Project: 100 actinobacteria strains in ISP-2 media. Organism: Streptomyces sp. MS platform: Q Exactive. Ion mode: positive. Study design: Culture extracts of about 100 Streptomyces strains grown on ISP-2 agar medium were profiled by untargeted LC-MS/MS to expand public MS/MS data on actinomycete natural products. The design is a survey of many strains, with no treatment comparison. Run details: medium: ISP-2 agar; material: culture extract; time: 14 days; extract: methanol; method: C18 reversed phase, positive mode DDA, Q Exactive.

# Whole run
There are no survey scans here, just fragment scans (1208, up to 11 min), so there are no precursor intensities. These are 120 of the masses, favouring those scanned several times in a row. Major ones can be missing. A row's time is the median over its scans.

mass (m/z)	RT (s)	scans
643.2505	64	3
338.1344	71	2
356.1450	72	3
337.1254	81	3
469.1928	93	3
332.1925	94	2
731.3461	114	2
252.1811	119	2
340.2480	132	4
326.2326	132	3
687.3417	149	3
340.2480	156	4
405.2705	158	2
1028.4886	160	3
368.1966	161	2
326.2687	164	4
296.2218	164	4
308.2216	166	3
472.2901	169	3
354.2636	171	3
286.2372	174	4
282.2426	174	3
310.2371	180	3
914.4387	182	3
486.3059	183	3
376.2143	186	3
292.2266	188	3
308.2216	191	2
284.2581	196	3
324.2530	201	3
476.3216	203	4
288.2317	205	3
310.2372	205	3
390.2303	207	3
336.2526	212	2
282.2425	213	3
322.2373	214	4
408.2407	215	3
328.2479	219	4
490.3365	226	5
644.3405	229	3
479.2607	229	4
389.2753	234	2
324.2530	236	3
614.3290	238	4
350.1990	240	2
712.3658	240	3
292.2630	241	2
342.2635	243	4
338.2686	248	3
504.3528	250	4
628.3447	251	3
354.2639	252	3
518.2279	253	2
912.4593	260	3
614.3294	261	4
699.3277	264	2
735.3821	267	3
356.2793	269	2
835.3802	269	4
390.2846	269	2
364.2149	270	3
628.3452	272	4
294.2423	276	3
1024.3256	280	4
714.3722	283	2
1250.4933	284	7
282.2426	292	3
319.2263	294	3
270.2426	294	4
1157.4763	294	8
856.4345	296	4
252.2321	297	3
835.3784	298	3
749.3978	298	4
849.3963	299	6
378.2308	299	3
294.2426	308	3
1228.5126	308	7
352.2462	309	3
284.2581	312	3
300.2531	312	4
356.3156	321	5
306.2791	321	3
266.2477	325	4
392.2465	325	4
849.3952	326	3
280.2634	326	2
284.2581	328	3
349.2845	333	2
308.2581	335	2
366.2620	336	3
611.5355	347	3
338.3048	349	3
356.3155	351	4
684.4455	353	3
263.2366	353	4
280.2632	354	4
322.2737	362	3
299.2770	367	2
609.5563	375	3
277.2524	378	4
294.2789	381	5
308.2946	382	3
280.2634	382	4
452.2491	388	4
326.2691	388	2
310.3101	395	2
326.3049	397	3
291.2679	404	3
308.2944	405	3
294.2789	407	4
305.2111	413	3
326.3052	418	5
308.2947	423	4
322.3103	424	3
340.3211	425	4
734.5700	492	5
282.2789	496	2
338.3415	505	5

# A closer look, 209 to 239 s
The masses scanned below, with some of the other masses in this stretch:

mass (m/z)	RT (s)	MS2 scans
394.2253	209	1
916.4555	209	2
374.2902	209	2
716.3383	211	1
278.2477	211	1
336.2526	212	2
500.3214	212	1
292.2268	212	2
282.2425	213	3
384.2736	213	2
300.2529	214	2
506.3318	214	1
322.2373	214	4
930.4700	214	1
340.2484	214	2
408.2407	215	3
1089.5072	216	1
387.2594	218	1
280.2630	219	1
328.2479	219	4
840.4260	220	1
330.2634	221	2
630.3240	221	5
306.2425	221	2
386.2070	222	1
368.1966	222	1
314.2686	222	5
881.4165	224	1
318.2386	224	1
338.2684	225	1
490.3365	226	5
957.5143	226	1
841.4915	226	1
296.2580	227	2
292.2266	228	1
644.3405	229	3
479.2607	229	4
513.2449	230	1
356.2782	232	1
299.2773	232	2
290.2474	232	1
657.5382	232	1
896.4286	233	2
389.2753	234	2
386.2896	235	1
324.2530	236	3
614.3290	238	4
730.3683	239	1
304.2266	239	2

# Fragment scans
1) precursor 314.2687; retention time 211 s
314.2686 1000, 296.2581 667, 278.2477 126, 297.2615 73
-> The ion is C18H36NO3+.
Peaks:
- m/z 278.2477 C18H32NO+ (loss of 2 H2O)
- m/z 296.2581 C18H34NO2+ (loss of H2O)
- m/z 314.2686 precursor

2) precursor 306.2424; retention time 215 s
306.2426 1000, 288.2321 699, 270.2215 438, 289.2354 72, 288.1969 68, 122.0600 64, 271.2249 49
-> The ion is C19H32NO2+.
Peaks:
- m/z 122.0600 C7H8NO+
- m/z 270.2215 C19H28N+ (loss of 2 H2O)
- m/z 288.2321 C19H30NO+ (loss of H2O)
- m/z 306.2426 precursor

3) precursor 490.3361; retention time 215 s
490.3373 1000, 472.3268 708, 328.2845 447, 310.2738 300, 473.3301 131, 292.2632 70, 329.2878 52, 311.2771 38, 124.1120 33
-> C25H48NO8+; most likely C25H47NO8 as [M+H]+. No structure assigned.
Peaks:
- m/z 124.1120 C8H14N+
- m/z 292.2632 C19H34NO+
- m/z 310.2738 C19H36NO2+
- m/z 328.2845 C19H38NO3+
- m/z 472.3268 C25H46NO7+ (loss of H2O)
- m/z 490.3373 precursor

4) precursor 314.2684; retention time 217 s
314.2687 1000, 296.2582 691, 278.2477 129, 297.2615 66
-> C18H36NO3+; most likely C18H35NO3 as [M+H]+. No structure assigned.
Peaks:
- m/z 278.2477 C18H32NO+ (loss of 2 H2O)
- m/z 296.2582 C18H34NO2+ (loss of H2O)
- m/z 314.2687 precursor

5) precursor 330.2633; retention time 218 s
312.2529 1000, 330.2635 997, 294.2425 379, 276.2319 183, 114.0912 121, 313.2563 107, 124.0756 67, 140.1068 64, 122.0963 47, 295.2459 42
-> C18H36NO4+; most likely C18H35NO4 as [M+H]+. No structure assigned.
Peaks:
- m/z 114.0912 C6H12NO+
- m/z 122.0963 C8H12N+
- m/z 124.0756 C7H10NO+
- m/z 140.1068 C8H14NO+
- m/z 276.2319 C18H30NO+ (loss of 3 H2O)
- m/z 294.2425 C18H32NO2+ (loss of 2 H2O)
- m/z 312.2529 C18H34NO3+ (loss of H2O)
- m/z 330.2635 precursor

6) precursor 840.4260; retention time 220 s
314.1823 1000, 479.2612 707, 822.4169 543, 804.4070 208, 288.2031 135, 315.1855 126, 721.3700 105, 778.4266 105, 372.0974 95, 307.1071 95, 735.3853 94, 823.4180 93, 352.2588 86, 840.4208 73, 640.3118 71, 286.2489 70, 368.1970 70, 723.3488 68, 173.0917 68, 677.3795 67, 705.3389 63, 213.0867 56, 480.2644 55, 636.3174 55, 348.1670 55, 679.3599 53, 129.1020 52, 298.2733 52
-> Mass differences fit H2O to 822.4169, 2 H2O to 804.4070. Low-mass fragments fit 173.0917 C7H13N2O3+. No formula scored well. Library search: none.

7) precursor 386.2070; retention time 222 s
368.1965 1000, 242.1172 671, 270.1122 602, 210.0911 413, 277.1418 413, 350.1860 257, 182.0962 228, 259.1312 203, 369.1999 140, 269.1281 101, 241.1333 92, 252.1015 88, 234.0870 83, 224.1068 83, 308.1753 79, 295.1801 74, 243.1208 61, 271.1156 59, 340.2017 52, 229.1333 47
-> C21H28N3O4+; most likely C21H27N3O4 as [M+H]+. No structure assigned.
Peaks:
- m/z 182.0962 C13H12N+
- m/z 210.0911 C14H12NO+
- m/z 224.1068 C15H14NO+
- m/z 229.1333 C14H17N2O+
- m/z 234.0870 C11H12N3O3+
- m/z 241.1333 C15H17N2O+
- m/z 242.1172 C15H16NO2+
- m/z 252.1015 C16H14NO2+
- m/z 259.1312 C14H17N3O2+•
- m/z 269.1281 C16H17N2O2+
- m/z 270.1122 C16H16NO3+
- m/z 277.1418 C14H19N3O3+•
- m/z 295.1801 C19H23N2O+ (loss of C2H5NO3)
- m/z 308.1753 C19H22N3O+ (loss of C2H6O3)
- m/z 340.2017 C20H26N3O2+ (loss of CH2O2)
- m/z 350.1860 C21H24N3O2+ (loss of 2 H2O)
- m/z 368.1965 C21H26N3O3+ (loss of H2O)

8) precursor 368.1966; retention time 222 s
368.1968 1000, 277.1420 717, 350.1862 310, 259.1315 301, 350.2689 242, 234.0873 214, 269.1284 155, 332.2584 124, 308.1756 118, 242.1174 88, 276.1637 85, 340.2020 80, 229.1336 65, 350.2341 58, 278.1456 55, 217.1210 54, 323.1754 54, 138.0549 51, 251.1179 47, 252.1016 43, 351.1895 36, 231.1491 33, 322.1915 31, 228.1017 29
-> Elutes with scan 7, and together they fit one molecule, C21H27N3O4, as [M+H]+ there and [M+H-H2O]+ here. That would make the ion C21H26N3O3+.
Peaks:
- m/z 138.0549 C7H8NO2+
- m/z 228.1017 C14H14NO2+
- m/z 229.1336 C14H17N2O+
- m/z 231.1491 C14H19N2O+
- m/z 234.0873 C11H12N3O3+
- m/z 242.1174 C15H16NO2+
- m/z 251.1179 C16H15N2O+
- m/z 252.1016 C16H14NO2+
- m/z 269.1284 C16H17N2O2+ (loss of C5H9NO)
- m/z 277.1420 C14H19N3O3+•
- m/z 308.1756 C19H22N3O+ (loss of C2H4O2)
- m/z 322.1915 C20H24N3O+ (loss of CH2O2)
- m/z 323.1754 C20H23N2O2+ (loss of CH3NO)
- m/z 340.2020 C20H26N3O2+ (loss of CO)
- m/z 350.1862 C21H24N3O2+ (loss of H2O)
- m/z 368.1968 precursor

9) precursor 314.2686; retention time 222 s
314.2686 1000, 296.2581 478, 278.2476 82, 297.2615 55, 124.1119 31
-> C18H36NO3+; most likely C18H35NO3 as [M+H]+. No structure assigned.
Peaks:
- m/z 124.1119 C8H14N+
- m/z 278.2476 C18H32NO+ (loss of 2 H2O)
- m/z 296.2581 C18H34NO2+ (loss of H2O)
- m/z 314.2686 precursor

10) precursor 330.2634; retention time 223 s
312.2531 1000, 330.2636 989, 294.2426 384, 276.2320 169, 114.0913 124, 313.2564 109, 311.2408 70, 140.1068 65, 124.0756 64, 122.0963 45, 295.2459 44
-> C18H36NO4+; most likely C18H35NO4 as [M+H]+. No structure assigned.
Peaks:
- m/z 114.0913 C6H12NO+
- m/z 122.0963 C8H12N+
- m/z 124.0756 C7H10NO+
- m/z 140.1068 C8H14NO+
- m/z 276.2320 C18H30NO+ (loss of 3 H2O)
- m/z 294.2426 C18H32NO2+ (loss of 2 H2O)
- m/z 312.2531 C18H34NO3+ (loss of H2O)
- m/z 330.2636 precursor

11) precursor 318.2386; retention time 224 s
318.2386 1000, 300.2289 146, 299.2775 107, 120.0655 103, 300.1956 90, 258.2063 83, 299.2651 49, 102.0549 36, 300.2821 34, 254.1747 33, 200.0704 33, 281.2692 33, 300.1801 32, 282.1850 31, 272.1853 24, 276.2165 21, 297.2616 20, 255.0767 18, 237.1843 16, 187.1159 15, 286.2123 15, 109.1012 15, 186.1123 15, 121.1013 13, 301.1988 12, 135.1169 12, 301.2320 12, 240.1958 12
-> The ion is C18H33NNaO2+. Another ion of the same compound would help confirm this.

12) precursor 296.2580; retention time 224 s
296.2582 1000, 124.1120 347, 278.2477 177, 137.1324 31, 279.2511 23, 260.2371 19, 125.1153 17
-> The ion is C18H34NO2+.
Peaks:
- m/z 124.1120 C8H14N+
- m/z 137.1324 C10H17+
- m/z 260.2371 C18H30N+ (loss of 2 H2O)
- m/z 278.2477 C18H32NO+ (loss of H2O)
- m/z 296.2582 precursor

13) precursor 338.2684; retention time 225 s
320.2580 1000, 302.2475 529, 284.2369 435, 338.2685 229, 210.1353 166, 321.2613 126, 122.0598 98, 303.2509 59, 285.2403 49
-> C20H36NO3+; most likely C20H35NO3 as [M+H]+. No structure assigned.
Peaks:
- m/z 122.0598 C7H8NO+
- m/z 284.2369 C20H30N+ (loss of 3 H2O)
- m/z 302.2475 C20H32NO+ (loss of 2 H2O)
- m/z 320.2580 C20H34NO2+ (loss of H2O)
- m/z 338.2685 precursor

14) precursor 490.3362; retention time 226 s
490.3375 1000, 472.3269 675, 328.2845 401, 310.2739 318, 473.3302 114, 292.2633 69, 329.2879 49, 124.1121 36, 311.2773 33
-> C25H48NO8+; most likely C25H47NO8 as [M+H]+. No structure assigned.
Peaks:
- m/z 124.1121 C8H14N+
- m/z 292.2633 C19H34NO+
- m/z 310.2739 C19H36NO2+
- m/z 328.2845 C19H38NO3+
- m/z 472.3269 C25H46NO7+ (loss of H2O)
- m/z 490.3375 precursor

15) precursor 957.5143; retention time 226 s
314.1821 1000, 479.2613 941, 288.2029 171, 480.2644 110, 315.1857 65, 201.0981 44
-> C44H69N12O12+; most likely C22H34N6O6 as [2M+H]+. No structure assigned. Likely class: Carboxylic acids and derivatives. Another ion of the same compound would help confirm this.
Peaks:
- m/z 201.0981 C7H13N4O3+
- m/z 288.2029 C12H26N5O3+

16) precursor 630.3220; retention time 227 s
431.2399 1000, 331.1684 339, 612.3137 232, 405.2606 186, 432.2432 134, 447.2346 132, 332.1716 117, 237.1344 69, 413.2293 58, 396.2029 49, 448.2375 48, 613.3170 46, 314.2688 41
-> Best formula C31H41F2N7O5 as [M+H]+; not identified further.
Peaks:
- m/z 237.1344 C11H17N4O2+
- m/z 314.2688 C18H36NO3+
- m/z 612.3137 C31H40F2N7O4+ (loss of H2O)

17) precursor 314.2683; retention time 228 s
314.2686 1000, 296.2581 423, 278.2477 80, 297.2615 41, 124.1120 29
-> C18H36NO3+; most likely C18H35NO3 as [M+H]+. No structure assigned.
Peaks:
- m/z 124.1120 C8H14N+
- m/z 278.2477 C18H32NO+ (loss of 2 H2O)
- m/z 296.2581 C18H34NO2+ (loss of H2O)
- m/z 314.2686 precursor

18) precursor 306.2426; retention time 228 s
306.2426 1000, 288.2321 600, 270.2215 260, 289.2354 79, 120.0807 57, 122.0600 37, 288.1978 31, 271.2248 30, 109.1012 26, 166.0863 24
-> The ion is C19H32NO2+.
Peaks:
- m/z 109.1012 C8H13+
- m/z 120.0807 C8H10N+
- m/z 122.0600 C7H8NO+
- m/z 166.0863 C9H12NO2+
- m/z 270.2215 C19H28N+ (loss of 2 H2O)
- m/z 288.2321 C19H30NO+ (loss of H2O)
- m/z 306.2426 precursor

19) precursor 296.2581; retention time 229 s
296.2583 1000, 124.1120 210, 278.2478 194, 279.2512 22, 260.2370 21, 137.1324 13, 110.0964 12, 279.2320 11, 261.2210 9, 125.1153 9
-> The ion is C18H34NO2+.
Peaks:
- m/z 110.0964 C7H12N+
- m/z 124.1120 C8H14N+
- m/z 137.1324 C10H17+
- m/z 260.2370 C18H30N+ (loss of 2 H2O)
- m/z 261.2210 C18H29O+ (loss of H2O + NH3)
- m/z 278.2478 C18H32NO+ (loss of H2O)
- m/z 279.2320 C18H31O2+ (loss of NH3)
- m/z 296.2583 precursor

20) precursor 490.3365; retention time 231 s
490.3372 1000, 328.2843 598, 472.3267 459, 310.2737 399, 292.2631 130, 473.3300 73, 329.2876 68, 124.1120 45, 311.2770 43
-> C25H48NO8+; most likely C25H47NO8 as [M+H]+. No structure assigned.
Peaks:
- m/z 124.1120 C8H14N+
- m/z 292.2631 C19H34NO+
- m/z 310.2737 C19H36NO2+
- m/z 328.2843 C19H38NO3+
- m/z 472.3267 C25H46NO7+ (loss of H2O)
- m/z 490.3372 precursor

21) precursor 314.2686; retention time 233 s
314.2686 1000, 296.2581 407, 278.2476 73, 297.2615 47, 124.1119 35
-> The ion is C18H36NO3+.
Peaks:
- m/z 124.1119 C8H14N+
- m/z 278.2476 C18H32NO+ (loss of 2 H2O)
- m/z 296.2581 C18H34NO2+ (loss of H2O)
- m/z 314.2686 precursor

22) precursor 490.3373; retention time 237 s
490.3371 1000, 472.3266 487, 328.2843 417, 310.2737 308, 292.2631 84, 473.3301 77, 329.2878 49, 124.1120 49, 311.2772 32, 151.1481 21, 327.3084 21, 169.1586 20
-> C25H48NO8+; most likely C25H47NO8 as [M+H]+. No structure assigned.
Peaks:
- m/z 124.1120 C8H14N+
- m/z 151.1481 C11H19+
- m/z 169.1586 C11H21O+
- m/z 292.2631 C19H34NO+
- m/z 310.2737 C19H36NO2+
- m/z 328.2843 C19H38NO3+
- m/z 472.3266 C25H46NO7+ (loss of H2O)
- m/z 490.3371 precursor

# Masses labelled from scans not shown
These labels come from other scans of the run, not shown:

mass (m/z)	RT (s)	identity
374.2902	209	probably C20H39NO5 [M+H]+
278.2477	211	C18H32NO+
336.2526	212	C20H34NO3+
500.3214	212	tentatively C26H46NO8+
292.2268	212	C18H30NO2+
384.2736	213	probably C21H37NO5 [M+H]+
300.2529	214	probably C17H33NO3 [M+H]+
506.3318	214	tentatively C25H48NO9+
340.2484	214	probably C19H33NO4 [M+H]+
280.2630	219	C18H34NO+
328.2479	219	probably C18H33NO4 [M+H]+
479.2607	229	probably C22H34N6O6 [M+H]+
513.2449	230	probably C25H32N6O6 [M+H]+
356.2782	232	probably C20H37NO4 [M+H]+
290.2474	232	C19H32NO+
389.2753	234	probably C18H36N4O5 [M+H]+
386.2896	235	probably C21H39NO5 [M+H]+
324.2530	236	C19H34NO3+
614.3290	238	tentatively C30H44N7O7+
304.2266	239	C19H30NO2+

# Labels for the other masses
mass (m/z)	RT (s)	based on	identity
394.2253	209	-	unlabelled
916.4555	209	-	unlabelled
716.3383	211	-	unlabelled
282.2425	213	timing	probably [M+H-H2O]+ of the molecule that gives 300.2529 (C17H33NO3)
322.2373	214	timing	probably [M+H-H2O]+ of the molecule that gives 340.2484 (C19H33NO4)
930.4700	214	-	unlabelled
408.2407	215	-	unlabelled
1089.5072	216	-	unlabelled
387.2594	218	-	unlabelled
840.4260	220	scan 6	unlabelled
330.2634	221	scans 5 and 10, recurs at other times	probably C18H35NO4 [M+H]+ (perhaps background, or a peak's tail)
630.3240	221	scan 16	probably C31H41F2N7O5 [M+H]+
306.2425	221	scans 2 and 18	C19H32NO2+
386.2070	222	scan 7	probably C21H27N3O4 [M+H]+
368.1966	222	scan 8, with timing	probably [M+H-H2O]+ of the molecule that gives 386.2070 (C21H27N3O4)
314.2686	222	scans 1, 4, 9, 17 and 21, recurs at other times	probably C18H35NO3 [M+H]+ (perhaps background, or a peak's tail)
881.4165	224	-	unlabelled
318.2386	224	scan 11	probably C18H33NNaO2+
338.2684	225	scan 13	probably C20H35NO3 [M+H]+
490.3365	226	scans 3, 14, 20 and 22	probably C25H47NO8 [M+H]+
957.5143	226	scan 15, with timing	probably [2M+H]+ of the molecule that gives 479.2607 (C22H34N6O6)
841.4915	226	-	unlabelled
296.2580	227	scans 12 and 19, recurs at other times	C18H34NO2+ (perhaps background, or a peak's tail)
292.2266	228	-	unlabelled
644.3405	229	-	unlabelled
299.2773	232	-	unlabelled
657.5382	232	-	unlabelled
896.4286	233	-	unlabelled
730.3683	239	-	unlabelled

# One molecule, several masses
- At 214 s, 2 masses probably come from one molecule, C17H33NO3: 300.2529 [M+H]+ and 282.2425 [M+H-H2O]+.
- At 214 s, 2 masses probably come from one molecule, C19H33NO4: 340.2484 [M+H]+ and 322.2373 [M+H-H2O]+.
- At 222 s, 2 masses probably come from one molecule, C21H27N3O4: 386.2070 [M+H]+ and 368.1966 [M+H-H2O]+.
- At 229 s, 2 masses probably come from one molecule, C22H34N6O6: 479.2607 [M+H]+ and 957.5143 [2M+H]+.